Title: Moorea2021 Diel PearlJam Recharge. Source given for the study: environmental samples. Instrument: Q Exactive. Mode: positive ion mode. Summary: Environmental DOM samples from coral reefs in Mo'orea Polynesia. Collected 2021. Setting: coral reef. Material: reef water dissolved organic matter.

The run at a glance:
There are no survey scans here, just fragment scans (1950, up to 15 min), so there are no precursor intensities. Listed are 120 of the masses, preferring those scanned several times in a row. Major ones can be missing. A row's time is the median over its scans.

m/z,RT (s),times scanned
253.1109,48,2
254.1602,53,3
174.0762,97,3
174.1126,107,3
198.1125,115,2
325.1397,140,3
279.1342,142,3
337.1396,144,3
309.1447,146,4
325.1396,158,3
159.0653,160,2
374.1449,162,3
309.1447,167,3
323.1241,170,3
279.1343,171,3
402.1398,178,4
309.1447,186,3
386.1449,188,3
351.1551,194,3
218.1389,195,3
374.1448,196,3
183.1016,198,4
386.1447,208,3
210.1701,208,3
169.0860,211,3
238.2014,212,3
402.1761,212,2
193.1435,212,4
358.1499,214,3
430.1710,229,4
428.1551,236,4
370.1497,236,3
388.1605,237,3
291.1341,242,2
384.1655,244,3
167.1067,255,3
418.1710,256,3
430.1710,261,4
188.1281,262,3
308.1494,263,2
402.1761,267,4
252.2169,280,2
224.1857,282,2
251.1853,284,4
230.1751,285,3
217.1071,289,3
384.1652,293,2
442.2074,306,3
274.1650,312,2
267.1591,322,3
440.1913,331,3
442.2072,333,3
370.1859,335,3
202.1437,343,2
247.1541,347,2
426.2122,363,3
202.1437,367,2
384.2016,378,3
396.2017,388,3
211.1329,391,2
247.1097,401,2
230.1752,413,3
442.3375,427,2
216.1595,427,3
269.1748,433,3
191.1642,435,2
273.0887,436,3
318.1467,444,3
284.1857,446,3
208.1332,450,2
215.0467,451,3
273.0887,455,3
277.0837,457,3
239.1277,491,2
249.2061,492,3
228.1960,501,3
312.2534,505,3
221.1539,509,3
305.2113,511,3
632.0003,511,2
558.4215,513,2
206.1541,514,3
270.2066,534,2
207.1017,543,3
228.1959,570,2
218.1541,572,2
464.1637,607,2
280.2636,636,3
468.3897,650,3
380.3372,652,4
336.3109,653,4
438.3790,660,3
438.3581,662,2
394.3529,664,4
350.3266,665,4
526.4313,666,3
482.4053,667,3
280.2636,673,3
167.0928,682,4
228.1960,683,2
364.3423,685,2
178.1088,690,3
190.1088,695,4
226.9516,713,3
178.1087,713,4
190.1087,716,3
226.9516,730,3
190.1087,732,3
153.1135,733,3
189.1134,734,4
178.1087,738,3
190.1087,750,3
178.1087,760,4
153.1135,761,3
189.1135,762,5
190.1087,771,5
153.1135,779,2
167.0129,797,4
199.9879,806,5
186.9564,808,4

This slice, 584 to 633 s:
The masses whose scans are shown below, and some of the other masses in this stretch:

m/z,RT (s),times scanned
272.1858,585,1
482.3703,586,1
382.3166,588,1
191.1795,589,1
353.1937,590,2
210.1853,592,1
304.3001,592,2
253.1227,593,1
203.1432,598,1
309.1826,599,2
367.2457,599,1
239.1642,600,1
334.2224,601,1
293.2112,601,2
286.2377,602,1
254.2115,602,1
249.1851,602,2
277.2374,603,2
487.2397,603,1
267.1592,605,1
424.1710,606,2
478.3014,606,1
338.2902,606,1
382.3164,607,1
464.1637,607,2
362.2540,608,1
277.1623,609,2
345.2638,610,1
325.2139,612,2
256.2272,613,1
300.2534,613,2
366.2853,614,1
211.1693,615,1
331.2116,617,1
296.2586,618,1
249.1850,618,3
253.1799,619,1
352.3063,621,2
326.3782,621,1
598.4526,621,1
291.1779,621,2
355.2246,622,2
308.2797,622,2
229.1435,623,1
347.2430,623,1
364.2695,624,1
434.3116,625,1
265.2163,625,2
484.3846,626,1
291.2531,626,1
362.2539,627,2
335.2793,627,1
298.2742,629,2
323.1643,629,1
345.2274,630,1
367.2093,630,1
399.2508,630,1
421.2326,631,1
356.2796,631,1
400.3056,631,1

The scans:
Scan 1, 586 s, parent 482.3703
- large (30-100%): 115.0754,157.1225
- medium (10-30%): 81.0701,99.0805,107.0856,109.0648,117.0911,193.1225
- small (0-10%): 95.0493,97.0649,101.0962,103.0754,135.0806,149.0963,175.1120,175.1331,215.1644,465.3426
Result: C24H52NO8+; most likely C24H48O8 as [M+NH4]+. No structure assigned.
Peaks: m/z 81.0701 C6H9+; m/z 95.0493 C6H7O+; m/z 97.0649 C6H9O+; m/z 99.0805 C6H11O+; m/z 101.0962 C6H13O+; m/z 103.0754 C5H11O2+; m/z 107.0856 C8H11+; m/z 109.0648 C7H9O+; m/z 115.0754 C6H11O2+; m/z 117.0911 C6H13O2+; m/z 135.0806 C9H11O+; m/z 149.0963 C10H13O+; m/z 157.1225 C9H17O2+; m/z 175.1120 C12H15O+; m/z 175.1331 C9H19O3+; m/z 193.1225 C12H17O2+; m/z 215.1644 C12H23O3+; m/z 465.3426 C24H49O8+ (NH3 lost)

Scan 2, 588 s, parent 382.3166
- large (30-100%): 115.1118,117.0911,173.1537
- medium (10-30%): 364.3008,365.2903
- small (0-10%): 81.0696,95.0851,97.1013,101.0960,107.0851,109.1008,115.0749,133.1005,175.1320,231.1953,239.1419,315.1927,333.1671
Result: C19H44NO6+; most likely C19H40O6 as [M+NH4]+. No structure assigned.
Peaks: m/z 97.1013 C7H13+; m/z 101.0960 C6H13O+; m/z 109.1008 C8H13+; m/z 115.1118 C7H15O+; m/z 117.0911 C6H13O2+; m/z 173.1537 C10H21O2+; m/z 365.2903 C19H41O6+ (NH3 lost)
Chance of each structure for C19H40O6 [M+NH4]+: 5,8,11,14-tetramethyl-4,7,10,13,16-pentaoxaicosan-2-ol, CCCCOCC(C)OCC(C)OCC(C)OCC(C)OCC(C)O (47%); CCCCOC(C)COC(C)COC(C)COC(C)COC(C)CO (11%); CC(C)COC(C)COC(C)COC(C)COC(C)COC(C)CO (9%); something else (33%)

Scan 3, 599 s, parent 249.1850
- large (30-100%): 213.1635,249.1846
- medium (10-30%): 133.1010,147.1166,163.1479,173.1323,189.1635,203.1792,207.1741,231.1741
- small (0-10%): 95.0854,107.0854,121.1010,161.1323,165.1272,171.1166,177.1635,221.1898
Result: C16H25O2+; most likely C16H24O2 as [M+H]+. No structure assigned.
Peaks: m/z 95.0854 C7H11+ (C9H14O2 lost); m/z 107.0854 C8H11+ (C8H14O2 lost); m/z 121.1010 C9H13+ (C7H12O2 lost); m/z 133.1010 C10H13+ (C6H12O2 lost); m/z 147.1166 C11H15+ (C5H10O2 lost); m/z 161.1323 C12H17+ (C4H8O2 lost); m/z 163.1479 C12H19+ (C4H6O2 lost); m/z 165.1272 C11H17O+ (C5H8O lost); m/z 171.1166 C13H15+; m/z 173.1323 C13H17+ (C3H8O2 lost); m/z 177.1635 C13H21+ (C3H4O2 lost); m/z 189.1635 C14H21+ (C2H4O2 lost); m/z 203.1792 C15H23+ (CH2O2 lost); m/z 207.1741 C14H23O+ (C2H2O lost); m/z 213.1635 C16H21+ (2 H2O lost); m/z 221.1898 C15H25O+ (CO lost); m/z 231.1741 C16H23O+ (H2O lost); m/z 249.1846 C16H25O2+ (precursor)

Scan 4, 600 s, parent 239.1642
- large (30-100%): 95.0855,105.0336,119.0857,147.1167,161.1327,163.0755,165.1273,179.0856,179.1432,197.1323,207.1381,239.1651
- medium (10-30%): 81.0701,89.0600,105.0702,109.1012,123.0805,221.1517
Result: Composition C14H23O3+; not identified further.
Peaks: m/z 81.0701 C6H9+ (C8H14O3 lost); m/z 95.0855 C7H11+ (C7H12O3 lost); m/z 105.0336 C7H5O+; m/z 105.0702 C8H9+ (C6H14O3 lost); m/z 109.1012 C8H13+ (C6H10O3 lost); m/z 119.0857 C9H11+ (C5H12O3 lost); m/z 123.0805 C8H11O+ (C6H12O2 lost); m/z 147.1167 C11H15+ (C3H8O3 lost); m/z 161.1327 C12H17+ (C2H6O3 lost); m/z 165.1273 C11H17O+ (C3H6O2 lost); m/z 179.1432 C12H19O+ (C2H4O2 lost); m/z 207.1381 C13H19O2+ (CH4O lost); m/z 239.1651 C14H23O3+ (precursor)

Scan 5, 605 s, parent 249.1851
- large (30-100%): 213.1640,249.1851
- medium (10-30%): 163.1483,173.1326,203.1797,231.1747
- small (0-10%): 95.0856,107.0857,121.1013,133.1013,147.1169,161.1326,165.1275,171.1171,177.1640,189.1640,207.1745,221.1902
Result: Composition C16H25O2+; not identified further.
Peaks: m/z 95.0856 C7H11+ (C9H14O2 lost); m/z 107.0857 C8H11+ (C8H14O2 lost); m/z 121.1013 C9H13+ (C7H12O2 lost); m/z 133.1013 C10H13+ (C6H12O2 lost); m/z 147.1169 C11H15+ (C5H10O2 lost); m/z 161.1326 C12H17+ (C4H8O2 lost); m/z 163.1483 C12H19+ (C4H6O2 lost); m/z 165.1275 C11H17O+ (C5H8O lost); m/z 171.1171 C13H15+; m/z 173.1326 C13H17+ (C3H8O2 lost); m/z 177.1640 C13H21+ (C3H4O2 lost); m/z 189.1640 C14H21+ (C2H4O2 lost); m/z 203.1797 C15H23+ (CH2O2 lost); m/z 207.1745 C14H23O+ (C2H2O lost); m/z 213.1640 C16H21+ (2 H2O lost); m/z 221.1902 C15H25O+ (CO lost); m/z 231.1747 C16H23O+ (H2O lost); m/z 249.1851 C16H25O2+ (precursor)

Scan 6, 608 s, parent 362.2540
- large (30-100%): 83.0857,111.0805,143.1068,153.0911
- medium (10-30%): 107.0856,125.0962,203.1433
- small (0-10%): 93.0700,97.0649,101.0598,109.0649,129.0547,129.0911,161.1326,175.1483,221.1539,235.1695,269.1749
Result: C18H36NO6+; most likely C18H32O6 as [M+NH4]+. No structure assigned.
Peaks: m/z 83.0857 C6H11+; m/z 93.0700 C7H9+; m/z 97.0649 C6H9O+; m/z 101.0598 C5H9O2+; m/z 107.0856 C8H11+; m/z 111.0805 C7H11O+; m/z 125.0962 C8H13O+; m/z 129.0547 C6H9O3+; m/z 129.0911 C7H13O2+; m/z 143.1068 C8H15O2+; m/z 153.0911 C9H13O2+; m/z 175.1483 C13H19+; m/z 235.1695 C15H23O2+; m/z 269.1749 C15H25O4+

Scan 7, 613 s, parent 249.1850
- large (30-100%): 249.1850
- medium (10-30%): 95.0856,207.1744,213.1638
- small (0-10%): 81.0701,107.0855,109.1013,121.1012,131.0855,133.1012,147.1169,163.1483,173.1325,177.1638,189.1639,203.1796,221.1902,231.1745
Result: Composition C16H25O2+; not identified further.
Peaks: m/z 81.0701 C6H9+ (C10H16O2 lost); m/z 95.0856 C7H11+ (C9H14O2 lost); m/z 107.0855 C8H11+ (C8H14O2 lost); m/z 109.1013 C8H13+ (C8H12O2 lost); m/z 121.1012 C9H13+ (C7H12O2 lost); m/z 131.0855 C10H11+ (C6H14O2 lost); m/z 133.1012 C10H13+ (C6H12O2 lost); m/z 147.1169 C11H15+ (C5H10O2 lost); m/z 163.1483 C12H19+ (C4H6O2 lost); m/z 173.1325 C13H17+ (C3H8O2 lost); m/z 177.1638 C13H21+ (C3H4O2 lost); m/z 189.1639 C14H21+ (C2H4O2 lost); m/z 203.1796 C15H23+ (CH2O2 lost); m/z 207.1744 C14H23O+ (C2H2O lost); m/z 213.1638 C16H21+ (2 H2O lost); m/z 221.1902 C15H25O+ (CO lost); m/z 231.1745 C16H23O+ (H2O lost); m/z 249.1850 C16H25O2+ (precursor)

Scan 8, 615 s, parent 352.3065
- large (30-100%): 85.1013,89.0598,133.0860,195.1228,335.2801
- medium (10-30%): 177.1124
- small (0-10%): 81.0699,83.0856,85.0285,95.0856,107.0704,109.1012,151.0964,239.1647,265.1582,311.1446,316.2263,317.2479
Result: C18H42NO5+; most likely C18H38O5 as [M+NH4]+. No structure assigned. Class: Organooxygen compounds.
Peaks: m/z 81.0699 C6H9+; m/z 83.0856 C6H11+; m/z 85.0285 C4H5O2+; m/z 85.1013 C6H13+; m/z 95.0856 C7H11+; m/z 107.0704 C4H11O3+; m/z 109.1012 C8H13+; m/z 151.0964 C6H15O4+; m/z 195.1228 C8H19O5+ (C10H23N lost); m/z 335.2801 C18H39O5+ (NH3 lost)
Chance of each structure for C18H38O5 [M+NH4]+: 2-[2-[2-(2-decoxyethoxy)ethoxy]ethoxy]ethanol, CCCCCCCCCCOCCOCCOCCOCCO (37%); 2-[2-[2-[2-(8-methylnonoxy)ethoxy]ethoxy]ethoxy]ethanol, CC(C)CCCCCCCOCCOCCOCCOCCO (5%); something else (58%)

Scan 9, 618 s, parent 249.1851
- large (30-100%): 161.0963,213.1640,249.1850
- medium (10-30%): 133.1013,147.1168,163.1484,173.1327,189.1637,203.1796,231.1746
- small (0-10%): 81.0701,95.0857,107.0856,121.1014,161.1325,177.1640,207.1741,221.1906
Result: Composition C16H25O2+; not identified further.
Peaks: m/z 81.0701 C6H9+ (C10H16O2 lost); m/z 95.0857 C7H11+ (C9H14O2 lost); m/z 107.0856 C8H11+ (C8H14O2 lost); m/z 121.1014 C9H13+ (C7H12O2 lost); m/z 133.1013 C10H13+ (C6H12O2 lost); m/z 147.1168 C11H15+ (C5H10O2 lost); m/z 161.0963 C11H13O+ (C5H12O lost); m/z 161.1325 C12H17+ (C4H8O2 lost); m/z 163.1484 C12H19+ (C4H6O2 lost); m/z 173.1327 C13H17+ (C3H8O2 lost); m/z 177.1640 C13H21+ (C3H4O2 lost); m/z 189.1637 C14H21+ (C2H4O2 lost); m/z 203.1796 C15H23+ (CH2O2 lost); m/z 207.1741 C14H23O+ (C2H2O lost); m/z 213.1640 C16H21+ (2 H2O lost); m/z 221.1906 C15H25O+ (CO lost); m/z 231.1746 C16H23O+ (H2O lost); m/z 249.1850 C16H25O2+ (precursor)

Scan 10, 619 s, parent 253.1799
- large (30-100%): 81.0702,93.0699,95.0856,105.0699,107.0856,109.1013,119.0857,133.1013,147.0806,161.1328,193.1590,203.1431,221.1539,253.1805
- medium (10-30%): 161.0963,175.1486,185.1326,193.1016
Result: Composition C15H25O3+; not identified further.
Peaks: m/z 81.0702 C6H9+ (C9H16O3 lost); m/z 93.0699 C7H9+ (C8H16O3 lost); m/z 95.0856 C7H11+ (C8H14O3 lost); m/z 105.0699 C8H9+ (C7H16O3 lost); m/z 107.0856 C8H11+ (C7H14O3 lost); m/z 109.1013 C8H13+ (C7H12O3 lost); m/z 119.0857 C9H11+ (C6H14O3 lost); m/z 133.1013 C10H13+ (C5H12O3 lost); m/z 161.1328 C12H17+ (C3H8O3 lost); m/z 175.1486 C13H19+ (C2H6O3 lost); m/z 185.1326 C14H17+; m/z 193.1590 C13H21O+ (C2H4O2 lost); m/z 203.1431 C14H19O+; m/z 221.1539 C14H21O2+ (CH4O lost); m/z 253.1805 C15H25O3+ (precursor)

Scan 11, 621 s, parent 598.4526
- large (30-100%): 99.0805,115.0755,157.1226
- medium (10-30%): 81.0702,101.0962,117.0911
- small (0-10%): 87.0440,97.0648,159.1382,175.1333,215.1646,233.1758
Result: C30H64NO10+; most likely C30H60O10 as [M+NH4]+. No structure assigned.
Peaks: m/z 81.0702 C6H9+; m/z 97.0648 C6H9O+; m/z 99.0805 C6H11O+; m/z 101.0962 C6H13O+; m/z 115.0755 C6H11O2+; m/z 117.0911 C6H13O2+; m/z 157.1226 C9H17O2+; m/z 175.1333 C9H19O3+; m/z 215.1646 C12H23O3+
Chance of each structure for C30H60O10 [M+NH4]+: C=CCOCC(C)OCC(C)OCC(C)OCC(C)OCC(C)OCC(C)OCC(C)OCC(C)OCC(C)O (in silico) (16%); C=CCOC(C)COC(C)COC(C)COC(C)COC(C)COC(C)COC(C)COC(C)COC(C)CO (in silico) (4%); 1,5,9,13,17,21,25,29,33,37-decaoxacyclotetracontane, C1COCCCOCCCOCCCOCCCOCCCOCCCOCCCOCCCOCCCOC1 (3%); something else (77%)

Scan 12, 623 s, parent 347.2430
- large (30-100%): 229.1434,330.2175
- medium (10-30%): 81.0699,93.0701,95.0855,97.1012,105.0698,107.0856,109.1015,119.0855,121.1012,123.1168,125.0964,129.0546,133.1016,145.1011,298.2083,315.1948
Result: Composition C18H35O6+; not identified further. Another ion of the same compound would help confirm this.
Peaks: m/z 81.0699 C6H9+; m/z 93.0701 C7H9+; m/z 95.0855 C7H11+; m/z 97.1012 C7H13+; m/z 105.0698 C8H9+; m/z 107.0856 C8H11+; m/z 109.1015 C8H13+; m/z 119.0855 C9H11+; m/z 121.1012 C9H13+; m/z 123.1168 C9H15+; m/z 125.0964 C8H13O+; m/z 129.0546 C6H9O3+; m/z 133.1016 C10H13+; m/z 145.1011 C11H13+; m/z 229.1434 C12H21O4+ (C6H14O2 lost)

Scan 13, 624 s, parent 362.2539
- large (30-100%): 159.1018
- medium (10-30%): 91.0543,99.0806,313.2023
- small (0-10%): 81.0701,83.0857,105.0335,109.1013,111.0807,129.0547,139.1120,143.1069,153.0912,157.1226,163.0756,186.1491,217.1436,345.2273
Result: Composition C18H36NO6+; not identified further.
Peaks: m/z 81.0701 C6H9+; m/z 91.0543 C7H7+; m/z 99.0806 C6H11O+; m/z 111.0807 C7H11O+; m/z 143.1069 C8H15O2+; m/z 159.1018 C8H15O3+; m/z 163.0756 C10H11O2+; m/z 217.1436 C11H21O4+ (C7H15NO2 lost)

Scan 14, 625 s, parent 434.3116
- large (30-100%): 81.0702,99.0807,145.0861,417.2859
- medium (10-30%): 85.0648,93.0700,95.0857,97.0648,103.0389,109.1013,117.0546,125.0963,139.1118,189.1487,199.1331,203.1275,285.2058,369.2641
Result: C22H44NO7+; most likely C22H40O7 as [M+NH4]+. No structure assigned.
Peaks: m/z 81.0702 C6H9+; m/z 85.0648 C5H9O+; m/z 93.0700 C7H9+; m/z 95.0857 C7H11+; m/z 97.0648 C6H9O+; m/z 99.0807 C6H11O+; m/z 103.0389 C4H7O3+; m/z 109.1013 C8H13+; m/z 117.0546 C5H9O3+; m/z 125.0963 C8H13O+; m/z 139.1118 C9H15O+; m/z 145.0861 C7H13O3+; m/z 189.1487 C10H21O3+; m/z 199.1331 C11H19O3+; m/z 203.1275 C10H19O4+; m/z 285.2058 C16H29O4+ (C6H15NO3 lost); m/z 369.2641 C21H37O5+; m/z 417.2859 C22H41O7+ (NH3 lost)

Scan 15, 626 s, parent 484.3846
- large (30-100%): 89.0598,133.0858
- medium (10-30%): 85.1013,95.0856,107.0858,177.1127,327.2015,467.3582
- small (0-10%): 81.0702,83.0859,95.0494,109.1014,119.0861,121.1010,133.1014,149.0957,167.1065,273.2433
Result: C24H54NO8+; most likely C24H50O8 as [M+NH4]+. No structure assigned. Class: Organooxygen compounds.
Peaks: m/z 81.0702 C6H9+; m/z 83.0859 C6H11+; m/z 85.1013 C6H13+; m/z 89.0598 C4H9O2+; m/z 95.0494 C6H7O+; m/z 95.0856 C7H11+; m/z 107.0858 C8H11+; m/z 109.1014 C8H13+; m/z 119.0861 C9H11+; m/z 121.1010 C9H13+; m/z 133.0858 C6H13O3+; m/z 133.1014 C10H13+; m/z 149.0957 C10H13O+; m/z 167.1065 C10H15O2+; m/z 177.1127 C8H17O4+; m/z 327.2015 C14H31O8+ (C10H23N lost); m/z 467.3582 C24H51O8+ (NH3 lost)
Chance of each structure for C24H50O8 [M+NH4]+: CCCCCCCCCCOCCOCCOCCOCCOCCOCCOCCO (50%); something else (50%)

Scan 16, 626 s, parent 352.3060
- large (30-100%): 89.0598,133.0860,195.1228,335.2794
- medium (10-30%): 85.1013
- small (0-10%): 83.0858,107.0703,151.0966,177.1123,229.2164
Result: C18H42NO5+; most likely C18H38O5 as [M+NH4]+. No structure assigned.
Peaks: m/z 85.1013 C6H13+; m/z 107.0703 C4H11O3+; m/z 151.0966 C6H15O4+; m/z 195.1228 C8H19O5+ (C10H23N lost); m/z 335.2794 C18H39O5+ (NH3 lost)
Chance of each structure for C18H38O5 [M+NH4]+: 2-[2-[2-(2-decoxyethoxy)ethoxy]ethoxy]ethanol, CCCCCCCCCCOCCOCCOCCOCCO (37%); 2-[2-[2-[2-(8-methylnonoxy)ethoxy]ethoxy]ethoxy]ethanol, CC(C)CCCCCCCOCCOCCOCCOCCO (5%); something else (58%)

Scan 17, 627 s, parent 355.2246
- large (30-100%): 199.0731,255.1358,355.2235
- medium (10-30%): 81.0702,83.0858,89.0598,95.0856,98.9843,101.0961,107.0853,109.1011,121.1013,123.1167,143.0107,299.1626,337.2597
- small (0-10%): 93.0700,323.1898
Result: C16H36O6P+; most likely C16H35O6P as [M+H]+. No structure assigned.
Peaks: m/z 81.0702 C6H9+; m/z 83.0858 C6H11+; m/z 89.0598 C4H9O2+; m/z 93.0700 C7H9+; m/z 95.0856 C7H11+; m/z 98.9843 H4O4P+; m/z 101.0961 C6H13O+; m/z 107.0853 C8H11+; m/z 109.1011 C8H13+; m/z 121.1013 C9H13+; m/z 123.1167 C9H15+; m/z 143.0107 C2H8O5P+; m/z 199.0731 C6H16O5P+ (C10H20O lost); m/z 255.1358 C10H24O5P+ (C6H12O lost); m/z 299.1626 C12H28O6P+ (C4H8 lost); m/z 355.2235 C16H36O6P+ (precursor)
Chance of each structure for C16H35O6P [M+H]+: CCCCOCCOP(=O)(OCCCC)OCCOCCCC (in silico) (22%); something else (78%)

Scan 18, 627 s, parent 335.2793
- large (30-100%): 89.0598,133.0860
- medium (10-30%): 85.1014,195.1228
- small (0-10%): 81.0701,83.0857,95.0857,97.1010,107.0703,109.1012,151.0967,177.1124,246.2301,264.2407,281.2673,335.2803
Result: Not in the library, but it fragments like Tetraethyleneglycol monobutyl ether (CCCCOCCOCCOCCOCCO) offset by +84.0939 = +C6H12. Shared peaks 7, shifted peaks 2. Formula C18H38O5, [M+H]+. Treat the relationship as a lead only.
Peaks: m/z 83.0857 C6H11+; m/z 107.0703 C4H11O3+; m/z 151.0967 C6H15O4+ (C12H24O lost); m/z 195.1228 C8H19O5+ (C10H20 lost); m/z 335.2803 C18H39O5+ (precursor)

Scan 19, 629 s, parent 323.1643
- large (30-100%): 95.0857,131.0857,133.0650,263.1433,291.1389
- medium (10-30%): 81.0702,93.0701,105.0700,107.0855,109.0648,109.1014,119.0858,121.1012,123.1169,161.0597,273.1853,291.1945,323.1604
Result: Ion formula probably C21H23O3+.
Peaks: m/z 81.0702 C6H9+; m/z 93.0701 C7H9+; m/z 95.0857 C7H11+; m/z 105.0700 C8H9+; m/z 107.0855 C8H11+; m/z 109.0648 C7H9O+; m/z 109.1014 C8H13+; m/z 119.0858 C9H11+; m/z 121.1012 C9H13+; m/z 123.1169 C9H15+; m/z 131.0857 C10H11+ (C11H12O3 lost); m/z 133.0650 C9H9O+ (C12H14O2 lost); m/z 161.0597 C10H9O2+ (C11H14O lost); m/z 263.1433 C19H19O+ (C2H4O2 lost); m/z 291.1389 C20H19O2+ (CH4O lost)

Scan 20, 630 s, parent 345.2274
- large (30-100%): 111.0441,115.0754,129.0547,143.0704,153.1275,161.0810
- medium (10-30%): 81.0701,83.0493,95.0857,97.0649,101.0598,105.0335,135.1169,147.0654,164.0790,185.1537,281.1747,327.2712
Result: C18H33O6+; most likely C18H32O6 as [M+H]+. No structure assigned.
Peaks: m/z 81.0701 C6H9+; m/z 83.0493 C5H7O+; m/z 95.0857 C7H11+; m/z 97.0649 C6H9O+; m/z 101.0598 C5H9O2+; m/z 105.0335 C7H5O+; m/z 111.0441 C6H7O2+; m/z 115.0754 C6H11O2+; m/z 129.0547 C6H9O3+; m/z 135.1169 C10H15+; m/z 143.0704 C7H11O3+; m/z 147.0654 C6H11O4+ (C12H22O2 lost); m/z 153.1275 C10H17O+ (C8H16O5 lost); m/z 161.0810 C7H13O4+ (C11H20O2 lost); m/z 185.1537 C11H21O2+ (C7H12O4 lost); m/z 281.1747 C16H25O4+

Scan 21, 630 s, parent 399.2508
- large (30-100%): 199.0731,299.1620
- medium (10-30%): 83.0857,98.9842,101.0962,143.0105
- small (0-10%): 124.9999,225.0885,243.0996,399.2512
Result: Level 2: Tri(butoxyethyl)phosphate | C18H39O7P | [M+H]+ | CCCCOCCOP(=O)(OCCOCCCC)OCCOCCCC.
Peaks: m/z 83.0857 C6H11+; m/z 98.9842 H4O4P+; m/z 101.0962 C6H13O+; m/z 124.9999 C2H6O4P+; m/z 143.0105 C2H8O5P+; m/z 199.0731 C6H16O5P+; m/z 225.0885 C8H18O5P+ (C10H22O2 lost); m/z 243.0996 C8H20O6P+ (C10H20O lost); m/z 299.1620 C12H28O6P+ (C6H12O lost); m/z 399.2512 C18H40O7P+ (precursor)

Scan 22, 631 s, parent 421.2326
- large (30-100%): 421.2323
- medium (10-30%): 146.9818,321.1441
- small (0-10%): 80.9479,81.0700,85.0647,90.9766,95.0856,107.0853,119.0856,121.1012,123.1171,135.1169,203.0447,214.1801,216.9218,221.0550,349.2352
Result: Comes out with scan 21, and together they fit one molecule, C18H39O7P, as [M+H]+ there and [M+Na]+ here. That would make the ion C18H39NaO7P+.
Peaks: m/z 81.0700 C6H9+; m/z 85.0647 C5H9O+; m/z 95.0856 C7H11+; m/z 107.0853 C8H11+; m/z 119.0856 C9H11+; m/z 146.9818 C2H5NaO4P+; m/z 203.0447 C6H13NaO4P+; m/z 221.0550 C6H15NaO5P+; m/z 321.1441 C12H27NaO6P+ (C6H12O lost); m/z 421.2323 C18H39NaO7P+ (precursor)
Chance of each structure for C18H39O7P [M+Na]+: Tri(butoxyethyl)phosphate, CCCCOCCOP(=O)(OCCOCCCC)OCCOCCCC (17%); something else (83%)

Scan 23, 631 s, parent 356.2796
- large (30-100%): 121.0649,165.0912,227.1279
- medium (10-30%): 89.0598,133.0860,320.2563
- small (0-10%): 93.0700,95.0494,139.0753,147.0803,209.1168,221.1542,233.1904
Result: C20H38NO4+; most likely C20H34O4 as [M+NH4]+. No structure assigned.
Peaks: m/z 93.0700 C7H9+; m/z 121.0649 C8H9O+; m/z 139.0753 C8H11O2+; m/z 165.0912 C10H13O2+; m/z 227.1279 C12H19O4+ (C8H19N lost)
Chance of each structure for C20H34O4 [M+NH4]+: CC(C)(C)CC(C)(C)c1ccc(OCCOCCOCCO)cc1 (49%); something else (51%)

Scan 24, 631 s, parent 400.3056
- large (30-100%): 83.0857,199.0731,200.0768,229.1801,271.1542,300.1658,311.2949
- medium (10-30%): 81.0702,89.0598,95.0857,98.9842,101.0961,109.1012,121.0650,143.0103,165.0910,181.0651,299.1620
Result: C22H42NO5+; most likely C22H38O5 as [M+NH4]+. No structure assigned.
Peaks: m/z 81.0702 C6H9+; m/z 83.0857 C6H11+; m/z 95.0857 C7H11+; m/z 101.0961 C6H13O+; m/z 109.1012 C8H13+; m/z 121.0650 C8H9O+; m/z 165.0910 C10H13O2+; m/z 229.1801 C13H25O3+ (C9H17NO2 lost); m/z 271.1542 C14H23O5+ (C8H19N lost); m/z 311.2949 C20H39O2+ (C2H3NO3 lost)
Chance of each structure for C22H38O5 [M+NH4]+: Triton X-45(n=4), CC(C)(C)CC(C)(C)c1ccc(OCCOCCOCCOCCO)cc1 (11%); something else (89%)

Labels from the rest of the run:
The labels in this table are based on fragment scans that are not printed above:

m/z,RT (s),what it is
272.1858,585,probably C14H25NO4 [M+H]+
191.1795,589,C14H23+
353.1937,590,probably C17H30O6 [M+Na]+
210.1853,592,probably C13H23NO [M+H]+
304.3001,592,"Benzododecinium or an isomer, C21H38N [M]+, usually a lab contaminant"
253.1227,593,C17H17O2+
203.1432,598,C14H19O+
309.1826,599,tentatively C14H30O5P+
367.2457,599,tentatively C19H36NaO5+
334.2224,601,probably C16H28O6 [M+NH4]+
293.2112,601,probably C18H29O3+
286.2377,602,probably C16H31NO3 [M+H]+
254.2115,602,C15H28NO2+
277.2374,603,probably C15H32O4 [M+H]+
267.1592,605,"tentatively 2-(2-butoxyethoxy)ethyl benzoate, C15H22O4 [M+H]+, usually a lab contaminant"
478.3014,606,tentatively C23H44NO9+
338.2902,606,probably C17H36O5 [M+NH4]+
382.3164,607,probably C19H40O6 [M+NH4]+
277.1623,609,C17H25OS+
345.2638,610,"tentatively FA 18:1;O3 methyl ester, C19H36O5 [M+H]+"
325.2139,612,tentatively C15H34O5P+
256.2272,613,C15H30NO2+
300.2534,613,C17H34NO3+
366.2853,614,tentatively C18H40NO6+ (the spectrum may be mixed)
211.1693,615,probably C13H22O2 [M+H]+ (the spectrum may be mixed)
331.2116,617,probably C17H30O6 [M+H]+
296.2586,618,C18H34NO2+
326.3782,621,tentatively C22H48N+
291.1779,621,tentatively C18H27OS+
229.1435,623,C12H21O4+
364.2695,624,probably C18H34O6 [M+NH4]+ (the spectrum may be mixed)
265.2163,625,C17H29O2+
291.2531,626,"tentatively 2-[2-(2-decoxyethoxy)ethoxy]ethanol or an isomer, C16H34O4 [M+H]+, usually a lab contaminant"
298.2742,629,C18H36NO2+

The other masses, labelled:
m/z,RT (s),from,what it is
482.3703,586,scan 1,probably C24H48O8 [M+NH4]+
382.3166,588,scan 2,probably C19H40O6 [M+NH4]+
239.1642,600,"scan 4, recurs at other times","C14H23O3+ (perhaps background, or a peak's tail)"
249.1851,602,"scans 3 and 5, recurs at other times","probably C16H24O2 [M+H]+ (perhaps background, or a peak's tail)"
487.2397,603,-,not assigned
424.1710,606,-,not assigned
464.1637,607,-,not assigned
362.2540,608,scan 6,probably C18H32O6 [M+NH4]+
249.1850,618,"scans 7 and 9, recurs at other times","C16H25O2+ (perhaps background, or a peak's tail)"
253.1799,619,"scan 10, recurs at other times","C15H25O3+ (perhaps background, or a peak's tail)"
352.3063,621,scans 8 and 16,"probably C18H38O5 [M+NH4]+, in a PEG-type series, so probably a contaminant"
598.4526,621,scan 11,probably C30H60O10 [M+NH4]+
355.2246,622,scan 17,probably C16H35O6P [M+H]+
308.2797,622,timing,"probably [M+NH4]+ of the molecule that gives 291.2531 (tentatively 2-[2-(2-decoxyethoxy)ethoxy]ethanol or an isomer), usually a lab contaminant"
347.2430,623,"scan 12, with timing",probably [M+H]+ of the molecule that gives 364.2695 (C18H34O6)
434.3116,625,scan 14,probably C22H40O7 [M+NH4]+
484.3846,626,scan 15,"probably C24H50O8 [M+NH4]+, in a PEG-type series, so probably a contaminant"
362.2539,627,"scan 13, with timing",probably [M+NH4]+ of the molecule that gives 345.2274 (C18H32O6)
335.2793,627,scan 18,probably C18H38O5 [M+H]+
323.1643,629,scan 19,tentatively C21H23O3+
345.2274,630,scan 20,probably C18H32O6 [M+H]+
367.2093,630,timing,probably [M+Na]+ of the molecule that gives 345.2274 (C18H32O6)
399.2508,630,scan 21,"putatively Tri(butoxyethyl)phosphate, C18H39O7P [M+H]+, usually a lab contaminant"
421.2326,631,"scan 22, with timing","probably [M+Na]+ of the molecule that gives 399.2508 (putatively Tri(butoxyethyl)phosphate), usually a lab contaminant"
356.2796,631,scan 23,probably C20H34O4 [M+NH4]+
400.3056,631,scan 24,probably C22H38O5 [M+NH4]+

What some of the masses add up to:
- At 624 s, 2 masses probably come from one molecule, C18H34O6: 364.2695 [M+NH4]+ and 347.2430 [M+H]+.
- At 626 s, 2 masses probably come from one molecule, tentatively 2-[2-(2-decoxyethoxy)ethoxy]ethanol or an isomer (C16H34O4), usually a lab contaminant: 291.2531 [M+H]+ and 308.2797 [M+NH4]+.
- At 630 s, 3 masses probably come from one molecule, C18H32O6: 345.2274 [M+H]+, 367.2093 [M+Na]+ and 362.2539 [M+NH4]+.
- At 630 s, 2 masses probably come from one molecule, putatively Tri(butoxyethyl)phosphate (C18H39O7P), usually a lab contaminant: 399.2508 [M+H]+ and 421.2326 [M+Na]+.